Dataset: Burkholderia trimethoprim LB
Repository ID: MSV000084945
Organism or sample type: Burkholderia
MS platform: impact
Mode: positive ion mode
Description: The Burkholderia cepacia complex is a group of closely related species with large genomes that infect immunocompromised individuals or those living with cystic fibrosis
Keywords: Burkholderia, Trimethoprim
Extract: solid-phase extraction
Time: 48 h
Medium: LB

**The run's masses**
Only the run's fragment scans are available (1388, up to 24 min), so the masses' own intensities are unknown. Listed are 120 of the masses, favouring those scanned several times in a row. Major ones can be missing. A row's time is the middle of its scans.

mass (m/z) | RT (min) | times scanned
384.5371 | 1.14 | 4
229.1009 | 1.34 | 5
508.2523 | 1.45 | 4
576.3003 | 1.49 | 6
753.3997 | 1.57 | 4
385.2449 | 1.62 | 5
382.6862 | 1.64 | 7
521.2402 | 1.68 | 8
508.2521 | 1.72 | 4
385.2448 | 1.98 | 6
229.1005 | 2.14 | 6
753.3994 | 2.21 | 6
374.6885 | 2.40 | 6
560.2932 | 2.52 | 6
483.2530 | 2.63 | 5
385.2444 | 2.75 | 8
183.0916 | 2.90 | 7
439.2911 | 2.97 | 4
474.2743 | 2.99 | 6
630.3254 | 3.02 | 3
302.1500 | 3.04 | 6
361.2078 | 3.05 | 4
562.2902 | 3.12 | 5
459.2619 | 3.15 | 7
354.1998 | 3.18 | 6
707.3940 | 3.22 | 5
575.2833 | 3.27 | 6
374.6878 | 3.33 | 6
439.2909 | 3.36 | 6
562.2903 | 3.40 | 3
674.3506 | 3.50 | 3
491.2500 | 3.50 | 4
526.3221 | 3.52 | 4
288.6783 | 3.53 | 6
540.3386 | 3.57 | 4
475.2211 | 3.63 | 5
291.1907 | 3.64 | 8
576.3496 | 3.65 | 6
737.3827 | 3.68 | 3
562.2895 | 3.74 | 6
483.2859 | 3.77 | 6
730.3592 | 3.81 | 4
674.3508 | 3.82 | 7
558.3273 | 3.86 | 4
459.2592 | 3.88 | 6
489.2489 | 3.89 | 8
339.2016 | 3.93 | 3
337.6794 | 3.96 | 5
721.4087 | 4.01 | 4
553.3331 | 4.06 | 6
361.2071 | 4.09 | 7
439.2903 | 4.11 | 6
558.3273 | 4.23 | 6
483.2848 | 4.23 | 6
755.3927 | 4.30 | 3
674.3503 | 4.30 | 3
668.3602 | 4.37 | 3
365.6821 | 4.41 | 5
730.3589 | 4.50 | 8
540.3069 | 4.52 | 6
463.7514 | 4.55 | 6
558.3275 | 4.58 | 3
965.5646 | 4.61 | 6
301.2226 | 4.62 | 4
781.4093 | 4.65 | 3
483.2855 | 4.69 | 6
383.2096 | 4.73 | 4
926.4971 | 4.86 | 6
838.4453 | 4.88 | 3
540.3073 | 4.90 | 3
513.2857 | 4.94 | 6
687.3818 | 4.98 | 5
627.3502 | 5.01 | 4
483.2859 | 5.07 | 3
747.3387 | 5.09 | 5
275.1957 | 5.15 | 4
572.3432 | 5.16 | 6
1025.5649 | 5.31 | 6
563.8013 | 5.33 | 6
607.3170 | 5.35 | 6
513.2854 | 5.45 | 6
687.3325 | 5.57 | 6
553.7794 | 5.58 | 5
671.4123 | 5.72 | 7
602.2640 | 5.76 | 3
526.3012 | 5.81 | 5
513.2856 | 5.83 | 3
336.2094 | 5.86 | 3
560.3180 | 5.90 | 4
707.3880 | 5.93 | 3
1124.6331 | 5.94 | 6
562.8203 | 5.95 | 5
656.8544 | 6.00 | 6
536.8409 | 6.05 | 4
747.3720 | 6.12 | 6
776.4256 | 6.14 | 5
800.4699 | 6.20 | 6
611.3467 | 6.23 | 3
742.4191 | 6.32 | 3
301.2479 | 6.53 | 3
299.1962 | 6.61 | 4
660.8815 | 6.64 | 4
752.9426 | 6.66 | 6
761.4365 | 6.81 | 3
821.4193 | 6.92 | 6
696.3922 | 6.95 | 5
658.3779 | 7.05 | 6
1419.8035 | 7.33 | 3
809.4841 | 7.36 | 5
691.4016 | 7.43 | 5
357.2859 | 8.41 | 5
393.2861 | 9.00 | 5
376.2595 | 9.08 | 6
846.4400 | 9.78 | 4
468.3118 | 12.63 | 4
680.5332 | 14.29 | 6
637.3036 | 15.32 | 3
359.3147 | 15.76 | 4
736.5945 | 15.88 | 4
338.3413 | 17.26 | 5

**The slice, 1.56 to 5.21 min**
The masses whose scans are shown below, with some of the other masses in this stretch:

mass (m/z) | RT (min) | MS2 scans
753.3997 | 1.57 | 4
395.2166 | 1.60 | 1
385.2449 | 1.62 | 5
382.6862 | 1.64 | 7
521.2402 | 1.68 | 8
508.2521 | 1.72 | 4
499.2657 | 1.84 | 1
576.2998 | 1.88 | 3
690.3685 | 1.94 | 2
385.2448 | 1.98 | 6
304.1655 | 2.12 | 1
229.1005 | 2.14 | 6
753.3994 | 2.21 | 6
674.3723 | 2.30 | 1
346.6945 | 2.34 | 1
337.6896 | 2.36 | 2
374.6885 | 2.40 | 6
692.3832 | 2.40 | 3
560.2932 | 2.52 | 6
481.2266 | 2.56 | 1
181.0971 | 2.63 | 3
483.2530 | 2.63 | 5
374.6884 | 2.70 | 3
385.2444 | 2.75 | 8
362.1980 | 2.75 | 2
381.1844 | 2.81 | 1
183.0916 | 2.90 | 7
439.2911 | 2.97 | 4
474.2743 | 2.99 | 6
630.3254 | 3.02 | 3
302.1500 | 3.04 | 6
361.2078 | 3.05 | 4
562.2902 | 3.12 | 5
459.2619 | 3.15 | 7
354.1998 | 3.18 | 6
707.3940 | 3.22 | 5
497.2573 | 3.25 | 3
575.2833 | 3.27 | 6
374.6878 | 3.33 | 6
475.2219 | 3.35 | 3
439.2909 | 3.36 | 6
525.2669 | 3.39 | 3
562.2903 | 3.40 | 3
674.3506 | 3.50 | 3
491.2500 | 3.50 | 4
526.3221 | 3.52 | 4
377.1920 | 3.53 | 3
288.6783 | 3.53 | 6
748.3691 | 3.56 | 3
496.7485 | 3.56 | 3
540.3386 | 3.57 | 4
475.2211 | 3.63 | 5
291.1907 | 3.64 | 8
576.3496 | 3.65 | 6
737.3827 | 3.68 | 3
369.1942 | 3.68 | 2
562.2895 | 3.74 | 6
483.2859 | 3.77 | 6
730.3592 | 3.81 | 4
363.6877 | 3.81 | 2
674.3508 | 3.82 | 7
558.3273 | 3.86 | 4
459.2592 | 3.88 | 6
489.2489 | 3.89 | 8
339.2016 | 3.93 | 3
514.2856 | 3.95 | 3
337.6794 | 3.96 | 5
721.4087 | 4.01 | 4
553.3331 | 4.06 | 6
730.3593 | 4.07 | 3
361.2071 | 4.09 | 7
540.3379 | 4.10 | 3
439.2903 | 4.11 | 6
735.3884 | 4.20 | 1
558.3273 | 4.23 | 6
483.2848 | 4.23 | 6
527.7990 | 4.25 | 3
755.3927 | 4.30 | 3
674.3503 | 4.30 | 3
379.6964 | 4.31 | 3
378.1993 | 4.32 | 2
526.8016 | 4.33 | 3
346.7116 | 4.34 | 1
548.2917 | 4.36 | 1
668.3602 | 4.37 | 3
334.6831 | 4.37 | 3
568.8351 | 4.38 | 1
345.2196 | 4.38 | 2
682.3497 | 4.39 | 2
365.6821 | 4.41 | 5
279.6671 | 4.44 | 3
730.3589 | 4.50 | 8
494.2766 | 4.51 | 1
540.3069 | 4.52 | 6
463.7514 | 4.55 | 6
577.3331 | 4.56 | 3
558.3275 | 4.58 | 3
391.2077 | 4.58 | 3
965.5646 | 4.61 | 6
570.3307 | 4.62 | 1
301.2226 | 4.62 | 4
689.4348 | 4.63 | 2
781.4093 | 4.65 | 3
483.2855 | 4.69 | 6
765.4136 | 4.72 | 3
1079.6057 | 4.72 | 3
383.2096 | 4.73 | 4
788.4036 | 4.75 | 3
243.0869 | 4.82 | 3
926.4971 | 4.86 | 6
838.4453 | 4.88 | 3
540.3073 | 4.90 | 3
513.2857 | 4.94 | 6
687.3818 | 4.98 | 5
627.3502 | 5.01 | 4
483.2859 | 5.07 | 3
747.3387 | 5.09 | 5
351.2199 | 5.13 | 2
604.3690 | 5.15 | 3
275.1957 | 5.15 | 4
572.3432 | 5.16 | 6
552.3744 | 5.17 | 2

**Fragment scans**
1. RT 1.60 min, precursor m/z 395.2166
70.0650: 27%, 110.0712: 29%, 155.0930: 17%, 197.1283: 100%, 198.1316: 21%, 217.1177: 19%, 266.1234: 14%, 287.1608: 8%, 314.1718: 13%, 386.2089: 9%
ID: By mass alone: 70.0650 C4H8N+. Often a marker: 70.0650 (proline immonium); isomers are possible.

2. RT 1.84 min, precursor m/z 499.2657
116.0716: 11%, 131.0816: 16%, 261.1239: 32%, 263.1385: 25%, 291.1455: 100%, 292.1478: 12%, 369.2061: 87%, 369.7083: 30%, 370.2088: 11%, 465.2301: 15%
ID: Not annotated.

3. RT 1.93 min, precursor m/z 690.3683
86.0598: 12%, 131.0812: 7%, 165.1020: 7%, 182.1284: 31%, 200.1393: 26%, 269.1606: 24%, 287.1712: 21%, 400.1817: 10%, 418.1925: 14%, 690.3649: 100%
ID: By mass alone: 131.0812 C5H11N2O2+, 86.0598 C4H8NO+.

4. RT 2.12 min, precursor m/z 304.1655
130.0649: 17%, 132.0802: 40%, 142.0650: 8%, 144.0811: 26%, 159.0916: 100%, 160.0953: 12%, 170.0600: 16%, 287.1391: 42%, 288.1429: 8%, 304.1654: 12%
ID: [M+H]+ of C16H21N3O3; probably tryptophylvaline, CC(C)C(NC(=O)C(N)Cc1c[nH]c2ccccc12)C(=O)O or a near isomer.
Annotated peaks: 304.1654: C16H22N3O3+ precursor | 287.1391: C16H19N2O3+ | 170.0600: C11H8NO+ | 159.0916: C10H11N2+ | 144.0811: C10H10N+ | 142.0650: C10H8N+ | 132.0802: C9H10N+ | 130.0649: C9H8N+

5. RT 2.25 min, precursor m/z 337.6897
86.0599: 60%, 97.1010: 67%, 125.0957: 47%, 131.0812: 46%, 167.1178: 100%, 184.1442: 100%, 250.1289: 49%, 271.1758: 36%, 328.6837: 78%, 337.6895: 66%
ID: By mass alone: 131.0812 C5H11N2O2+, 97.1010 C7H13+, 86.0599 C4H8NO+.

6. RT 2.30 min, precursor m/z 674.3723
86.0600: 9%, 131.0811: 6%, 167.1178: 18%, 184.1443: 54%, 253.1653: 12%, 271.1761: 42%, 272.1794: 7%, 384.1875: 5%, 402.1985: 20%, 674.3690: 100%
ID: By mass alone: 131.0811 C5H11N2O2+, 86.0600 C4H8NO+.

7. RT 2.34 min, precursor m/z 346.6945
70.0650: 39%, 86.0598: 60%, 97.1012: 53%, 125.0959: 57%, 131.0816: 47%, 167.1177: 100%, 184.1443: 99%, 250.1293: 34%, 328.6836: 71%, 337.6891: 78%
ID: Neutral losses: H2O to 328.6836. By mass alone: 97.1012 C7H13+, 86.0598 C4H8NO+, 70.0650 C4H8N+. Often a marker: 70.0650 (proline immonium); isomers are possible.

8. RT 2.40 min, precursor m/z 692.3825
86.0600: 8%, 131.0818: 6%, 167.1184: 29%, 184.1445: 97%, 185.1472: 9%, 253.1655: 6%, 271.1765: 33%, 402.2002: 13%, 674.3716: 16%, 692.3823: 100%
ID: Neutral losses: H2O to 674.3716. By mass alone: 167.1184 C9H15N2O+, 86.0600 C4H8NO+. Formula candidates: C29H54N7O12+ 0.11.

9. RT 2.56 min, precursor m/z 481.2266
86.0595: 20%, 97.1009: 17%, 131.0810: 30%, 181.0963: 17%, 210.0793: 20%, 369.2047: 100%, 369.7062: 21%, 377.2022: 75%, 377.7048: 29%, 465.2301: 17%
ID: By mass alone: 131.0810 C5H11N2O2+, 97.1009 C7H13+, 86.0595 C4H8NO+.

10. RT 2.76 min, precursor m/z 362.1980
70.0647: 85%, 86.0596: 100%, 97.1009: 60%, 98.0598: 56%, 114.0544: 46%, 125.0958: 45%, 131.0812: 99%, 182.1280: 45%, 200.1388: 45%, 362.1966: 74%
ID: By mass alone: 131.0812 C5H11N2O2+, 114.0544 C5H8NO2+, 97.1009 C7H13+, 86.0596 C4H8NO+, 70.0647 C4H8N+. Often a marker: 70.0647 (proline immonium); isomers are possible.

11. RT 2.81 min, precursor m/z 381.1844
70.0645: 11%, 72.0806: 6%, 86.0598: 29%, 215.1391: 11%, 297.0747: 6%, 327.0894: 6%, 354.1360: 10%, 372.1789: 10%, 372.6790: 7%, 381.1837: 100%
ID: By mass alone: 86.0598 C4H8NO+, 72.0806 C4H10N+, 70.0645 C4H8N+. Often a marker: 70.0645 (proline immonium); isomers are possible. Formula candidates: C19H29N2O4S+ 0.31.

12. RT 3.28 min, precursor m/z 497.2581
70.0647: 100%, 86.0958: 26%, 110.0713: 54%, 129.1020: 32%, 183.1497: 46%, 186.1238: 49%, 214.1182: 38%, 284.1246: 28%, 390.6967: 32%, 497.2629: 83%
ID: By mass alone: 86.0958 C5H12N+, 70.0647 C4H8N+. Often a marker: 86.0958 (leucine or isoleucine immonium), 70.0647 (proline immonium); isomers are possible.

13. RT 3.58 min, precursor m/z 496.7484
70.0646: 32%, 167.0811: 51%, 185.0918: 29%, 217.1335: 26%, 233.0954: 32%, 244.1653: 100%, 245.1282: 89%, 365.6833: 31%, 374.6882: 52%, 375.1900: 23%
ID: By mass alone: 70.0646 C4H8N+. Often a marker: 70.0646 (proline immonium); isomers are possible.

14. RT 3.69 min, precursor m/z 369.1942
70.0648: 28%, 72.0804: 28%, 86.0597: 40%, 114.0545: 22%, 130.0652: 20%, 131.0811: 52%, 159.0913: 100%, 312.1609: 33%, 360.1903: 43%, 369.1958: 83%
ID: By mass alone: 159.0913 C10H11N2+, 131.0811 C5H11N2O2+, 130.0652 C9H8N+, 114.0545 C5H8NO2+, 86.0597 C4H8NO+, 72.0804 C4H10N+, 70.0648 C4H8N+. Often a marker: 159.0913 (tryptophan immonium), 130.0652 (indole methylene), 70.0648 (proline immonium); isomers are possible.

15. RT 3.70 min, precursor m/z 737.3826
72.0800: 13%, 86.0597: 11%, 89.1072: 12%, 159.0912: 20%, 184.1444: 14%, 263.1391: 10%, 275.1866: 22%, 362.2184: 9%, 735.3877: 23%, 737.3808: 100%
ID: By mass alone: 159.0912 C10H11N2+, 89.1072 C4H13N2+, 86.0597 C4H8NO+, 72.0800 C4H10N+. Often a marker: 159.0912 (tryptophan immonium); isomers are possible.

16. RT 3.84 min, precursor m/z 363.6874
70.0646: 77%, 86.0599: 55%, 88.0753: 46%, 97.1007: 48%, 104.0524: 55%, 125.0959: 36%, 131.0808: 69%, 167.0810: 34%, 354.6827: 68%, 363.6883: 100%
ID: By mass alone: 131.0808 C5H11N2O2+, 97.1007 C7H13+, 88.0753 C4H10NO+, 86.0599 C4H8NO+, 70.0646 C4H8N+. Often a marker: 70.0646 (proline immonium); isomers are possible.

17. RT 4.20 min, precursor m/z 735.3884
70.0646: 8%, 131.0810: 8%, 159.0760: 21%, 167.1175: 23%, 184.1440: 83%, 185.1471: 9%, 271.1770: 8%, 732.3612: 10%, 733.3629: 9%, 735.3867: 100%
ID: By mass alone: 159.0760 C6H11N2O3+, 131.0810 C5H11N2O2+, 70.0646 C4H8N+.

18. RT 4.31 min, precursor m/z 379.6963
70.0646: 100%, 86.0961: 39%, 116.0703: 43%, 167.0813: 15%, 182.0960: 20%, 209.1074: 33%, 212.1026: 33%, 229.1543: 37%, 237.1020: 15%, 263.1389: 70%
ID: By mass alone: 116.0703 C5H10NO2+, 86.0961 C5H12N+, 70.0646 C4H8N+. Often a marker: 86.0961 (leucine or isoleucine immonium), 70.0646 (proline immonium); isomers are possible.

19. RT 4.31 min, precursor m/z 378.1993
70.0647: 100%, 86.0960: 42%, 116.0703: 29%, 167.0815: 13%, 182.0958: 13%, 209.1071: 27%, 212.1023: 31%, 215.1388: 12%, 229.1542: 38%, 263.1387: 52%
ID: By mass alone: 116.0703 C5H10NO2+, 86.0960 C5H12N+, 70.0647 C4H8N+. Often a marker: 86.0960 (leucine or isoleucine immonium), 70.0647 (proline immonium); isomers are possible.

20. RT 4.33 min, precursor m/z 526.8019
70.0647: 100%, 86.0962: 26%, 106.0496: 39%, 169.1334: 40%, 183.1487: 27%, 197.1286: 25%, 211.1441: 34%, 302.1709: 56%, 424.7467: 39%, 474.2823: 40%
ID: By mass alone: 106.0496 C3H8NO3+, 86.0962 C5H12N+, 70.0647 C4H8N+. Often a marker: 86.0962 (leucine or isoleucine immonium), 70.0647 (proline immonium); isomers are possible.

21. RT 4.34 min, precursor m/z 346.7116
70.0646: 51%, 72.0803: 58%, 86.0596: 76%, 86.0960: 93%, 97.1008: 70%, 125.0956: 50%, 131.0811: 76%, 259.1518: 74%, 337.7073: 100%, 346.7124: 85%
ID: By mass alone: 131.0811 C5H11N2O2+, 97.1008 C7H13+, 86.0960 C5H12N+, 86.0596 C4H8NO+, 72.0803 C4H10N+, 70.0646 C4H8N+. Often a marker: 86.0960 (leucine or isoleucine immonium), 70.0646 (proline immonium); isomers are possible.

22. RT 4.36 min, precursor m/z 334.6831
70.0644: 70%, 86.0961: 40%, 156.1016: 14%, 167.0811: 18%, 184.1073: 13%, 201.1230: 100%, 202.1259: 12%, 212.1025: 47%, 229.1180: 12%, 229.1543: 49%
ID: By mass alone: 86.0961 C5H12N+, 70.0644 C4H8N+. Often a marker: 86.0961 (leucine or isoleucine immonium), 70.0644 (proline immonium); isomers are possible.

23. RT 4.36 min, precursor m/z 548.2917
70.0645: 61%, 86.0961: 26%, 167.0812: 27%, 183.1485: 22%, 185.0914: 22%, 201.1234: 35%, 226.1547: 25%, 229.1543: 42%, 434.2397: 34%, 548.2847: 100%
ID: By mass alone: 86.0961 C5H12N+, 70.0645 C4H8N+. Often a marker: 86.0961 (leucine or isoleucine immonium), 70.0645 (proline immonium); isomers are possible.

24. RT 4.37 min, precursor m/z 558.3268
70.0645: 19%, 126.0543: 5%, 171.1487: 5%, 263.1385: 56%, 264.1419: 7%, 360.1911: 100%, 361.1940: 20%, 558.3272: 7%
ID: [M+H]+ of C29H43N5O6; probably CC(C)C(N)C(=O)NC(C(=O)N1CCCC1C(=O)N1CCCC1C(=O)NC(Cc1ccccc1)C(=O)O)C(C)C or a near isomer.
Annotated peaks: 558.3272: C29H44N5O6+ precursor | 360.1911: C19H26N3O4+ | 263.1385: C14H19N2O3+ | 171.1487: C9H19N2O+ | 126.0543: C6H8NO2+ | 70.0645: C4H8N+

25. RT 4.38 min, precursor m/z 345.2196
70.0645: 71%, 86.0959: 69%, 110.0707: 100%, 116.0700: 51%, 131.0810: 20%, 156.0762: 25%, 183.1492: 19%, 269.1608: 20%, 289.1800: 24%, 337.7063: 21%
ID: By mass alone: 131.0810 C5H11N2O2+, 116.0700 C5H10NO2+, 110.0707 C5H8N3+, 86.0959 C5H12N+, 70.0645 C4H8N+. Often a marker: 110.0707 (histidine immonium), 86.0959 (leucine or isoleucine immonium), 70.0645 (proline immonium); isomers are possible.

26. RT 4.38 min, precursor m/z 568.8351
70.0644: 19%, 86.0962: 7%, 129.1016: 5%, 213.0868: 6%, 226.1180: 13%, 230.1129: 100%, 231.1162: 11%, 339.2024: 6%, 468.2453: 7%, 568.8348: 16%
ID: By mass alone: 86.0962 C5H12N+, 70.0644 C4H8N+. Often a marker: 70.0644 (proline immonium); isomers are possible.

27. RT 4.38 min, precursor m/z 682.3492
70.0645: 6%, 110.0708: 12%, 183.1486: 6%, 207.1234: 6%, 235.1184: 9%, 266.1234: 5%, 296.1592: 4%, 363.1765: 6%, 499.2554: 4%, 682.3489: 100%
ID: By mass alone: 70.0645 C4H8N+. Often a marker: 70.0645 (proline immonium); isomers are possible.

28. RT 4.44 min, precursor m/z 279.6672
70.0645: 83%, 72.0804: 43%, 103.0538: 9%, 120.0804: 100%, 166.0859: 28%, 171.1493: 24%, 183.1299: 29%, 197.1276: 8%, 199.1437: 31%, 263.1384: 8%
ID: By mass alone: 72.0804 C4H10N+, 70.0645 C4H8N+. Often a marker: 70.0645 (proline immonium); isomers are possible.

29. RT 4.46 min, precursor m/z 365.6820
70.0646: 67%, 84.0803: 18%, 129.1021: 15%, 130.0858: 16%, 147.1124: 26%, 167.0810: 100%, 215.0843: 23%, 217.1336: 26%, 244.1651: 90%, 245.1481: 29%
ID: By mass alone: 147.1124 C6H15N2O2+, 84.0803 C5H10N+, 70.0646 C4H8N+. Often a marker: 84.0803 (lysine or pipecolate immonium), 70.0646 (proline immonium); isomers are possible.

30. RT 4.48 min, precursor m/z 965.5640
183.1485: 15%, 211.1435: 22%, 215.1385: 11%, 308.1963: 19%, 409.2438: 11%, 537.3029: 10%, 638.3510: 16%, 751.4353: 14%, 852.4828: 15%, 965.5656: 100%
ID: Tentatively CCC(C)C(N)C(=O)N1CCCC1C(=O)N1CCCC1C(=O)NC(CC(C)C)C(=O)NC(C(=O)NC(CCC(N)=O)C(=O)NC(C(=O)N1CCCC1C(=O)NC(C(=O)O)C(C)C)C(C)O)C(C)O or a related isomer (C45H76N10O13, [M+H]+). Likely class: Polypeptides.
Annotated peaks: 965.5656: C45H77N10O13+ precursor | 308.1963: C16H26N3O3+ | 215.1385: C10H19N2O3+ | 211.1435: C11H19N2O2+ | 183.1485: C10H19N2O+

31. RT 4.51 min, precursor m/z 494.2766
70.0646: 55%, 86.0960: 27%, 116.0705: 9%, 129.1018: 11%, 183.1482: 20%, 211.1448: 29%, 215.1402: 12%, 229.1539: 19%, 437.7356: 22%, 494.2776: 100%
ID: By mass alone: 116.0705 C5H10NO2+, 86.0960 C5H12N+, 70.0646 C4H8N+. Often a marker: 86.0960 (leucine or isoleucine immonium), 70.0646 (proline immonium); isomers are possible.

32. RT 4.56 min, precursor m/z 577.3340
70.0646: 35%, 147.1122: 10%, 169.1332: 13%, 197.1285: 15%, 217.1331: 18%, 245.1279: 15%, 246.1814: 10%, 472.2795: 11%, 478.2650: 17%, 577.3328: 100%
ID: By mass alone: 147.1122 C6H15N2O2+, 70.0646 C4H8N+. Often a marker: 70.0646 (proline immonium); isomers are possible.

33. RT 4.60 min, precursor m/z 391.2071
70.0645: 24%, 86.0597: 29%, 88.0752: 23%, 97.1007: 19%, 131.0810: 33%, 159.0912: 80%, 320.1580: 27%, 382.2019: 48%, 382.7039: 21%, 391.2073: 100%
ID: By mass alone: 159.0912 C10H11N2+, 131.0810 C5H11N2O2+, 97.1007 C7H13+, 88.0752 C4H10NO+, 86.0597 C4H8NO+, 70.0645 C4H8N+. Often a marker: 159.0912 (tryptophan immonium), 70.0645 (proline immonium); isomers are possible.

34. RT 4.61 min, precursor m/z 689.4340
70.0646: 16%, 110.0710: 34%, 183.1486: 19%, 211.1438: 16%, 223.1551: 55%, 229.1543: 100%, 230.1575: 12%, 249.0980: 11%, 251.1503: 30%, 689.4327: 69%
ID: Tentatively CC(C)CC(NC(=O)C1CCCN1C(=O)C(CC(C)C)NC(=O)C1CCCN1C(=O)C(CC(C)C)NC(=O)C(N)Cc1cnc[nH]1)C(=O)O or a related isomer (C34H56N8O7, [M+H]+).
Annotated peaks: 689.4327: C34H57N8O7+ precursor | 251.1503: C12H19N4O2+ | 229.1543: C11H21N2O3+ | 211.1438: C11H19N2O2+ | 183.1486: C10H19N2O+ | 110.0710: C5H8N3+ | 70.0646: C4H8N+
Chance of each structure for C34H56N8O7 [M+H]+: 31% CC(C)CC(NC(=O)C1CCCN1C(=O)C(CC(C)C)NC(=O)C1CCCN1C(=O)C(CC(C)C)NC(=O)C(N)Cc1cnc[nH]1)C(=O)O | 4% CC(C)CC(N)C(=O)NC(Cc1cnc[nH]1)C(=O)NC(CC(C)C)C(=O)N1CCCC1C(=O)NC(CC(C)C)C(=O)N1CCCC1C(=O)O | 65% something else

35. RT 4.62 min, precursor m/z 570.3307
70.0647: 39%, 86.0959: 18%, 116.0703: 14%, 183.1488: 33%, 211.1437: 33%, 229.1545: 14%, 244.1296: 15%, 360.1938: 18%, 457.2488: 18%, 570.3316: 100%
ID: Ion C27H48N5O6S+, likely [M+H]+ of C27H47N5O6S; structure open. Likely class: Polypeptides.
Annotated peaks: 570.3316: C27H48N5O6S+ precursor | 244.1296: C10H18N3O4+ | 229.1545: C11H21N2O3+ | 211.1437: C11H19N2O2+ | 183.1488: C10H19N2O+ | 116.0703: C5H10NO2+ | 86.0959: C5H12N+ | 70.0647: C4H8N+

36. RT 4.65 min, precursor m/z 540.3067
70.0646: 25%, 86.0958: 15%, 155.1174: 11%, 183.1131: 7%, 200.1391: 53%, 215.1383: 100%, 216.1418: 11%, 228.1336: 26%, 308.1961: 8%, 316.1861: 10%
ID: By mass alone: 86.0958 C5H12N+, 70.0646 C4H8N+. Often a marker: 86.0958 (leucine or isoleucine immonium), 70.0646 (proline immonium); isomers are possible.

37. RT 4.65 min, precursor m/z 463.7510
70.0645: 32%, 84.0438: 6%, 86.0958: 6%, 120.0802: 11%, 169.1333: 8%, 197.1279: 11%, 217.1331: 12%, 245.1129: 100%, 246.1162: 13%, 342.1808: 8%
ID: By mass alone: 120.0802 C8H10N+, 86.0958 C5H12N+, 84.0438 C4H6NO+, 70.0645 C4H8N+. Often a marker: 70.0645 (proline immonium); isomers are possible.

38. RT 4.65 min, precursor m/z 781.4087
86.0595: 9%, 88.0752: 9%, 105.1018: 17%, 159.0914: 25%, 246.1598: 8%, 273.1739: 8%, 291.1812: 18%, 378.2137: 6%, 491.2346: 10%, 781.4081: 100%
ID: By mass alone: 159.0914 C10H11N2+, 105.1018 C4H13N2O+, 88.0752 C4H10NO+, 86.0595 C4H8NO+. Often a marker: 159.0914 (tryptophan immonium); isomers are possible.

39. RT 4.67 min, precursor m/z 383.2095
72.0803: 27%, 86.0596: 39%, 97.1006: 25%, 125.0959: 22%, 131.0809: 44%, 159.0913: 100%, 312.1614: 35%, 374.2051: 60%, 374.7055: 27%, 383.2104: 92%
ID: By mass alone: 159.0913 C10H11N2+, 131.0809 C5H11N2O2+, 97.1006 C7H13+, 86.0596 C4H8NO+, 72.0803 C4H10N+. Often a marker: 159.0913 (tryptophan immonium); isomers are possible.

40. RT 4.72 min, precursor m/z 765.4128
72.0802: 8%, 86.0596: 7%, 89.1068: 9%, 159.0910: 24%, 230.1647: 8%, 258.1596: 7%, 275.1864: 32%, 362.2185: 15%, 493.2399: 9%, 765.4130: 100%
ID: Best ion formula, uncertain: C35H57N8O11+.
Annotated peaks: 765.4130: C35H57N8O11+ precursor | 258.1596: C15H20N3O+ | 230.1647: C14H20N3+ | 159.0910: C10H11N2+ | 89.1068: C4H13N2+ | 86.0596: C4H8NO+ | 72.0802: C4H10N+

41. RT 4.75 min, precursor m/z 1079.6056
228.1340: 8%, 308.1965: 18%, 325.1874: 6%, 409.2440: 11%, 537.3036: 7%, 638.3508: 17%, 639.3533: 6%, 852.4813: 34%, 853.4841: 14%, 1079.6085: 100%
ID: Tentatively CCC(C)C(NC(=O)C(N)CC(N)=O)C(=O)N1CCCC1C(=O)N1CCCC1C(=O)NC(CC(C)C)C(=O)NC(C(=O)NC(CCC(N)=O)C(=O)NC(C(=O)N1CCCC1C(=O)NC(C(=O)O)C(C)C)C(C)O)C(C)O or a related isomer (C49H82N12O15, [M+H]+).
Annotated peaks: 1079.6085: C49H83N12O15+ precursor | 308.1965: C16H26N3O3+ | 228.1340: C10H18N3O3+
Chance of each structure for C49H82N12O15 [M+H]+: 23% CCC(C)C(NC(=O)C(N)CC(N)=O)C(=O)N1CCCC1C(=O)N1CCCC1C(=O)NC(CC(C)C)C(=O)NC(C(=O)NC(CCC(N)=O)C(=O)NC(C(=O)N1CCCC1C(=O)NC(C(=O)O)C(C)C)C(C)O)C(C)O | 77% something else

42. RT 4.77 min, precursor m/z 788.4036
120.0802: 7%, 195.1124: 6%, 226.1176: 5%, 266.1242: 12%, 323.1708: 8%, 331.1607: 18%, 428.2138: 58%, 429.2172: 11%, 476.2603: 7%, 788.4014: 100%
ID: By mass alone: 120.0802 C8H10N+.

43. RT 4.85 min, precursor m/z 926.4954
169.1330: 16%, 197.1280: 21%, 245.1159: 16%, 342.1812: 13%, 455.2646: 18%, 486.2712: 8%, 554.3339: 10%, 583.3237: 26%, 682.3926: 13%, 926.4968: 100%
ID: Best ion formula, uncertain: C45H68N9O12+.
Annotated peaks: 926.4968: C45H68N9O12+ precursor | 342.1812: C19H24N3O3+ | 245.1159: C15H17O3+ | 197.1280: C10H17N2O2+ | 169.1330: C9H17N2O+
Chance of each structure for C45H67N9O12 [M+H]+: 11% CCC(C)C(NC(=O)C(Cc1ccccc1)NC(=O)C1CCCN1C(=O)C1CCCN1C(=O)C(N)C(C)C)C(=O)NC(CCC(N)=O)C(=O)N1CCCC1C(=O)NC(CCC(=O)O)C(=O)O | 3% CC(C)CC(NC(=O)C(Cc1ccccc1)NC(=O)C1CCCN1C(=O)C1CCCN1C(=O)C(N)C(C)C)C(=O)NC(CCC(N)=O)C(=O)N1CCCC1C(=O)NC(CCC(=O)O)C(=O)O (in silico) | 86% something else

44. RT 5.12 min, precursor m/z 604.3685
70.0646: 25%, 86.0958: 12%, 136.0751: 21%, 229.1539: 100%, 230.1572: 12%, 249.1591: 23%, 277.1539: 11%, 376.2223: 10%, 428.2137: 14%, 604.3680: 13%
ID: Tentatively CCC(C)C(NC(=O)C(N)Cc1ccc(O)cc1)C(=O)NC(C(=O)N1CCCC1C(=O)NC(CC(C)C)C(=O)O)C(C)C or a related isomer (C31H49N5O7, [M+H]+). Likely class: Polypeptides.
Annotated peaks: 604.3680: C31H50N5O7+ precursor | 428.2137: C18H30N5O7+ | 376.2223: C20H30N3O4+ | 277.1539: C15H21N2O3+ | 249.1591: C14H21N2O2+ | 229.1539: C11H21N2O3+ | 136.0751: C8H10NO+ | 86.0958: C5H12N+ | 70.0646: C4H8N+
Chance of each structure for C31H49N5O7 [M+H]+: 10% CCC(C)C(NC(=O)C(N)Cc1ccc(O)cc1)C(=O)NC(C(=O)N1CCCC1C(=O)NC(CC(C)C)C(=O)O)C(C)C | 90% something else

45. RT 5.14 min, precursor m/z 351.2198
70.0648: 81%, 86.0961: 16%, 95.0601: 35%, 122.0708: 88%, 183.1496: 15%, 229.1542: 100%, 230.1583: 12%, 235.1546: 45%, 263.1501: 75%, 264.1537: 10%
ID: By mass alone: 95.0601 C5H7N2+, 86.0961 C5H12N+, 70.0648 C4H8N+. Often a marker: 86.0961 (leucine or isoleucine immonium), 70.0648 (proline immonium); isomers are possible.

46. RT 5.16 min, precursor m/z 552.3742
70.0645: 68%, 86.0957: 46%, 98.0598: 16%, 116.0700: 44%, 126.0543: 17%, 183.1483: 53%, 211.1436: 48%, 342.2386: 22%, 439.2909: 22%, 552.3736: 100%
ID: Ion C28H50N5O6+, likely [M+H]+ of C28H49N5O6; structure open.
Annotated peaks: 552.3736: C28H50N5O6+ precursor | 439.2909: C22H39N4O5+ | 342.2386: C17H32N3O4+ | 211.1436: C11H19N2O2+ | 183.1483: C10H19N2O+ | 126.0543: C6H8NO2+ | 116.0700: C5H10NO2+ | 98.0598: C5H8NO+ | 86.0957: C5H12N+ | 70.0645: C4H8N+
Chance of each structure for C28H49N5O6 [M+H]+: 22% CC(C)CC(N)C(=O)N1CCCC1C(=O)NC(CC(C)C)C(=O)N1CCCC1C(=O)NC(CC(C)C)C(=O)O | 14% CCC(C)C(N)C(=O)N1CCCC1C(=O)NC(C(=O)N1CCCC1C(=O)NC(C(=O)O)C(C)CC)C(C)CC (in silico) | 64% something else

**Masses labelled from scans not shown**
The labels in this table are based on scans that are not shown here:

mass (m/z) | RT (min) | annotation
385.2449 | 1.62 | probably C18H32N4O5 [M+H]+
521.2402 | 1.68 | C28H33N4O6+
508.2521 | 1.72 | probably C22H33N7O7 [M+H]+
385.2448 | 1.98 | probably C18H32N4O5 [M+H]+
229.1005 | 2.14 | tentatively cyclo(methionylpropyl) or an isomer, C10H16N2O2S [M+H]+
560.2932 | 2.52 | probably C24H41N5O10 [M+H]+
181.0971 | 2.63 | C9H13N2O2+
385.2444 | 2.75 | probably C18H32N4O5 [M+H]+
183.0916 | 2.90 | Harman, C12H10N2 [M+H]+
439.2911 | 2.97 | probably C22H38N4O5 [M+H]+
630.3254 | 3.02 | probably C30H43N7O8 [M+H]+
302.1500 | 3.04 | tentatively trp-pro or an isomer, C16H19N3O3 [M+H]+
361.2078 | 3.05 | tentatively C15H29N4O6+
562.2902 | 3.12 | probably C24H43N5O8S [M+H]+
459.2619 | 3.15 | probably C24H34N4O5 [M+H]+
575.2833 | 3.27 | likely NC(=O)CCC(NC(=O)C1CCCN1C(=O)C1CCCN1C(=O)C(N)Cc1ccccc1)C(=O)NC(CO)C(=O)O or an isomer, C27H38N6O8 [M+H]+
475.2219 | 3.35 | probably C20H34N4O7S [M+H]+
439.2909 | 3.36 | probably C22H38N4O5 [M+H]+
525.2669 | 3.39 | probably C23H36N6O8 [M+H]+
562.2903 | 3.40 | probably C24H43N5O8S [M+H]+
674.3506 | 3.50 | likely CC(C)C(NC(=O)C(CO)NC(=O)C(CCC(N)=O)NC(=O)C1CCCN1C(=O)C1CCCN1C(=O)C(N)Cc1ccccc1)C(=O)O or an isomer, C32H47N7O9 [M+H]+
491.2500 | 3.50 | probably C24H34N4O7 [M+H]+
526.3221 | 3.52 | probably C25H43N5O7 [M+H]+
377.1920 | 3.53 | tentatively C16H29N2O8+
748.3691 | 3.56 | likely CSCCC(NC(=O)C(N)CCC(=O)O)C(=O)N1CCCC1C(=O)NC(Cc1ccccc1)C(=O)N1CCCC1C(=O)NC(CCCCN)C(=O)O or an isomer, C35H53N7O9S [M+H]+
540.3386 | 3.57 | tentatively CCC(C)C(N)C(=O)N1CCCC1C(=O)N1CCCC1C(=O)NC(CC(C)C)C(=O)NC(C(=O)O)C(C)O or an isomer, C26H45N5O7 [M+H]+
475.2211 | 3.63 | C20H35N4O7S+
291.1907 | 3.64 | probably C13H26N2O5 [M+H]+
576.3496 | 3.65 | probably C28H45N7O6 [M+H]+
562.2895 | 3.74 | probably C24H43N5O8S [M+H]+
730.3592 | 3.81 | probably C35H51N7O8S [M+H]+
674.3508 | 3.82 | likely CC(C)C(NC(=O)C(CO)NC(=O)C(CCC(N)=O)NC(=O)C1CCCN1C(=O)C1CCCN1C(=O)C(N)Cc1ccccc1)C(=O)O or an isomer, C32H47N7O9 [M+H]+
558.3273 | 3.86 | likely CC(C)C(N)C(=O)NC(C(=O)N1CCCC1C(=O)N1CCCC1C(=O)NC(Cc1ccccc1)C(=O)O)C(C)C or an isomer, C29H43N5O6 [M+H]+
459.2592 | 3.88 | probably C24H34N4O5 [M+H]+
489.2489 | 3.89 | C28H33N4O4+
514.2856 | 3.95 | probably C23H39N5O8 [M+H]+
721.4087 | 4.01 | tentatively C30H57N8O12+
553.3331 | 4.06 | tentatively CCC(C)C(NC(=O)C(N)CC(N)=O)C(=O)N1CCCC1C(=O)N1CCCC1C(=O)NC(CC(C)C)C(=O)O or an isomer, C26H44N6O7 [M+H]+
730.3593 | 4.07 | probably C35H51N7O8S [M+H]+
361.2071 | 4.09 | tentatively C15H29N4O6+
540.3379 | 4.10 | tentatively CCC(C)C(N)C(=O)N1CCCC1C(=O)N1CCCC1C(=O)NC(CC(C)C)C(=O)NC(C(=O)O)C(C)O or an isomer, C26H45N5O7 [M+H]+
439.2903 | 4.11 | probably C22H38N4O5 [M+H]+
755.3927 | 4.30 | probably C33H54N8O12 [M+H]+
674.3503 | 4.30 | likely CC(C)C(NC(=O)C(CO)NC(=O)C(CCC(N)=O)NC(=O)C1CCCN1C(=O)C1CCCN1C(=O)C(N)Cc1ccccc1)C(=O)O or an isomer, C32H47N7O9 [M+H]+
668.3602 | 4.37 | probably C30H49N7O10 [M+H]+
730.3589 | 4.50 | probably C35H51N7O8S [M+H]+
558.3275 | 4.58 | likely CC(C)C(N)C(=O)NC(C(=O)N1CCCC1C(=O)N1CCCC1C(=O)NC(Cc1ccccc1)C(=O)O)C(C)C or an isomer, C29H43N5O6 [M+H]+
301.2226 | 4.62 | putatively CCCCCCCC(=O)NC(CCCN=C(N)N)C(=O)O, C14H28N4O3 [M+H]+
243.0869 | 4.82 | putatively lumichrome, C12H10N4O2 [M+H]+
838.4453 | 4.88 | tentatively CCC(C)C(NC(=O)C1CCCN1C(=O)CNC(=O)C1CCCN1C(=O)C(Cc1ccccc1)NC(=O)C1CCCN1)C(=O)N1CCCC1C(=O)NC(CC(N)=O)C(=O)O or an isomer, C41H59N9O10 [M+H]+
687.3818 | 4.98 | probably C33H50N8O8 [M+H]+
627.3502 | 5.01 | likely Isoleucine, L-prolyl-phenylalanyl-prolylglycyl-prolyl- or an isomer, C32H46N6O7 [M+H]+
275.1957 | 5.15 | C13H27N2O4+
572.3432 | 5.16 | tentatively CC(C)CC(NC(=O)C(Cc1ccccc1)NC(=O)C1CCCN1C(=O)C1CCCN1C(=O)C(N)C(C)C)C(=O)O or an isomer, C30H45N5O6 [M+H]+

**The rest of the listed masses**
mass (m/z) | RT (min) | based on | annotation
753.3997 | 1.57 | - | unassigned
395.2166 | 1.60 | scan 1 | unassigned
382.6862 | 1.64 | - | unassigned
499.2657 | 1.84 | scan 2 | unassigned
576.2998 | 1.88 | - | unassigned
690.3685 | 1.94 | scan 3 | unassigned
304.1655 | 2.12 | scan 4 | likely tryptophylvaline or an isomer, C16H21N3O3 [M+H]+
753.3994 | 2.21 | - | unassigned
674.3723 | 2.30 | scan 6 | unassigned
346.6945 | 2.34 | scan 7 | unassigned
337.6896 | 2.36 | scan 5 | unassigned
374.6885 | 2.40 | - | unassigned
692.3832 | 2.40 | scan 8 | unassigned
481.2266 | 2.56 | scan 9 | unassigned
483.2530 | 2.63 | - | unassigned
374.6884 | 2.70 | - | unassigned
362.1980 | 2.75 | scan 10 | unassigned
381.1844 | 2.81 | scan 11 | unassigned
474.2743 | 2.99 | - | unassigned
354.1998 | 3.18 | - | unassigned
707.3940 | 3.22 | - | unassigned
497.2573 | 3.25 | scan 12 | unassigned
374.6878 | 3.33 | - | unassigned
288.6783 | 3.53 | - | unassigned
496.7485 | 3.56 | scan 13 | unassigned
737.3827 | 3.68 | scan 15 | unassigned
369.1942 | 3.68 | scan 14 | unassigned
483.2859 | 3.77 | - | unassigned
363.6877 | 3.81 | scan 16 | unassigned
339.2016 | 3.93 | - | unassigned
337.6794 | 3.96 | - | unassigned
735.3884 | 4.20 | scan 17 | unassigned
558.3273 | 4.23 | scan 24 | likely CC(C)C(N)C(=O)NC(C(=O)N1CCCC1C(=O)N1CCCC1C(=O)NC(Cc1ccccc1)C(=O)O)C(C)C or an isomer, C29H43N5O6 [M+H]+
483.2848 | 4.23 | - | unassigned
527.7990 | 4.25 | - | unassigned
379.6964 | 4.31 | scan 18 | unassigned
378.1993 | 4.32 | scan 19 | unassigned
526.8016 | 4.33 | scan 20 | unassigned
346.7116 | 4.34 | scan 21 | unassigned
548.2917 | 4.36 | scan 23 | unassigned
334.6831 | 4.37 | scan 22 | unassigned
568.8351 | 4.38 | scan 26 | unassigned
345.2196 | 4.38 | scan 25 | unassigned
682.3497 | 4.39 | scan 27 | unassigned
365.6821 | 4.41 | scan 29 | unassigned
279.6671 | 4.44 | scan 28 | unassigned
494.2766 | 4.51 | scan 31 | unassigned
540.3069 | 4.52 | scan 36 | unassigned
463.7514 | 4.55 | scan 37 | unassigned
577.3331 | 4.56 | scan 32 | unassigned
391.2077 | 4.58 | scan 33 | unassigned
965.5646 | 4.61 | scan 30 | tentatively CCC(C)C(N)C(=O)N1CCCC1C(=O)N1CCCC1C(=O)NC(CC(C)C)C(=O)NC(C(=O)NC(CCC(N)=O)C(=O)NC(C(=O)N1CCCC1C(=O)NC(C(=O)O)C(C)C)C(C)O)C(C)O or an isomer, C45H76N10O13 [M+H]+
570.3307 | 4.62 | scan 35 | probably C27H47N5O6S [M+H]+
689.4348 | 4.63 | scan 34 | tentatively CC(C)CC(NC(=O)C1CCCN1C(=O)C(CC(C)C)NC(=O)C1CCCN1C(=O)C(CC(C)C)NC(=O)C(N)Cc1cnc[nH]1)C(=O)O or an isomer, C34H56N8O7 [M+H]+
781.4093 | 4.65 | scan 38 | unassigned
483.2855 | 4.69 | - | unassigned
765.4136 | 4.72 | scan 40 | tentatively C35H57N8O11+
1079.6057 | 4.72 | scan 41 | tentatively CCC(C)C(NC(=O)C(N)CC(N)=O)C(=O)N1CCCC1C(=O)N1CCCC1C(=O)NC(CC(C)C)C(=O)NC(C(=O)NC(CCC(N)=O)C(=O)NC(C(=O)N1CCCC1C(=O)NC(C(=O)O)C(C)C)C(C)O)C(C)O or an isomer, C49H82N12O15 [M+H]+
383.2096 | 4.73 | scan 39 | unassigned
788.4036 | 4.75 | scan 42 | unassigned
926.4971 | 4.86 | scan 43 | tentatively C45H68N9O12+
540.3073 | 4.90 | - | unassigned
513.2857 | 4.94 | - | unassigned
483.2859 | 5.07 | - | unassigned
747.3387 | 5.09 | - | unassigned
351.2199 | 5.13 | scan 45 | unassigned
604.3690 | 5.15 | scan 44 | tentatively CCC(C)C(NC(=O)C(N)Cc1ccc(O)cc1)C(=O)NC(C(=O)N1CCCC1C(=O)NC(CC(C)C)C(=O)O)C(C)C or an isomer, C31H49N5O7 [M+H]+
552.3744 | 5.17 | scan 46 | probably C28H49N5O6 [M+H]+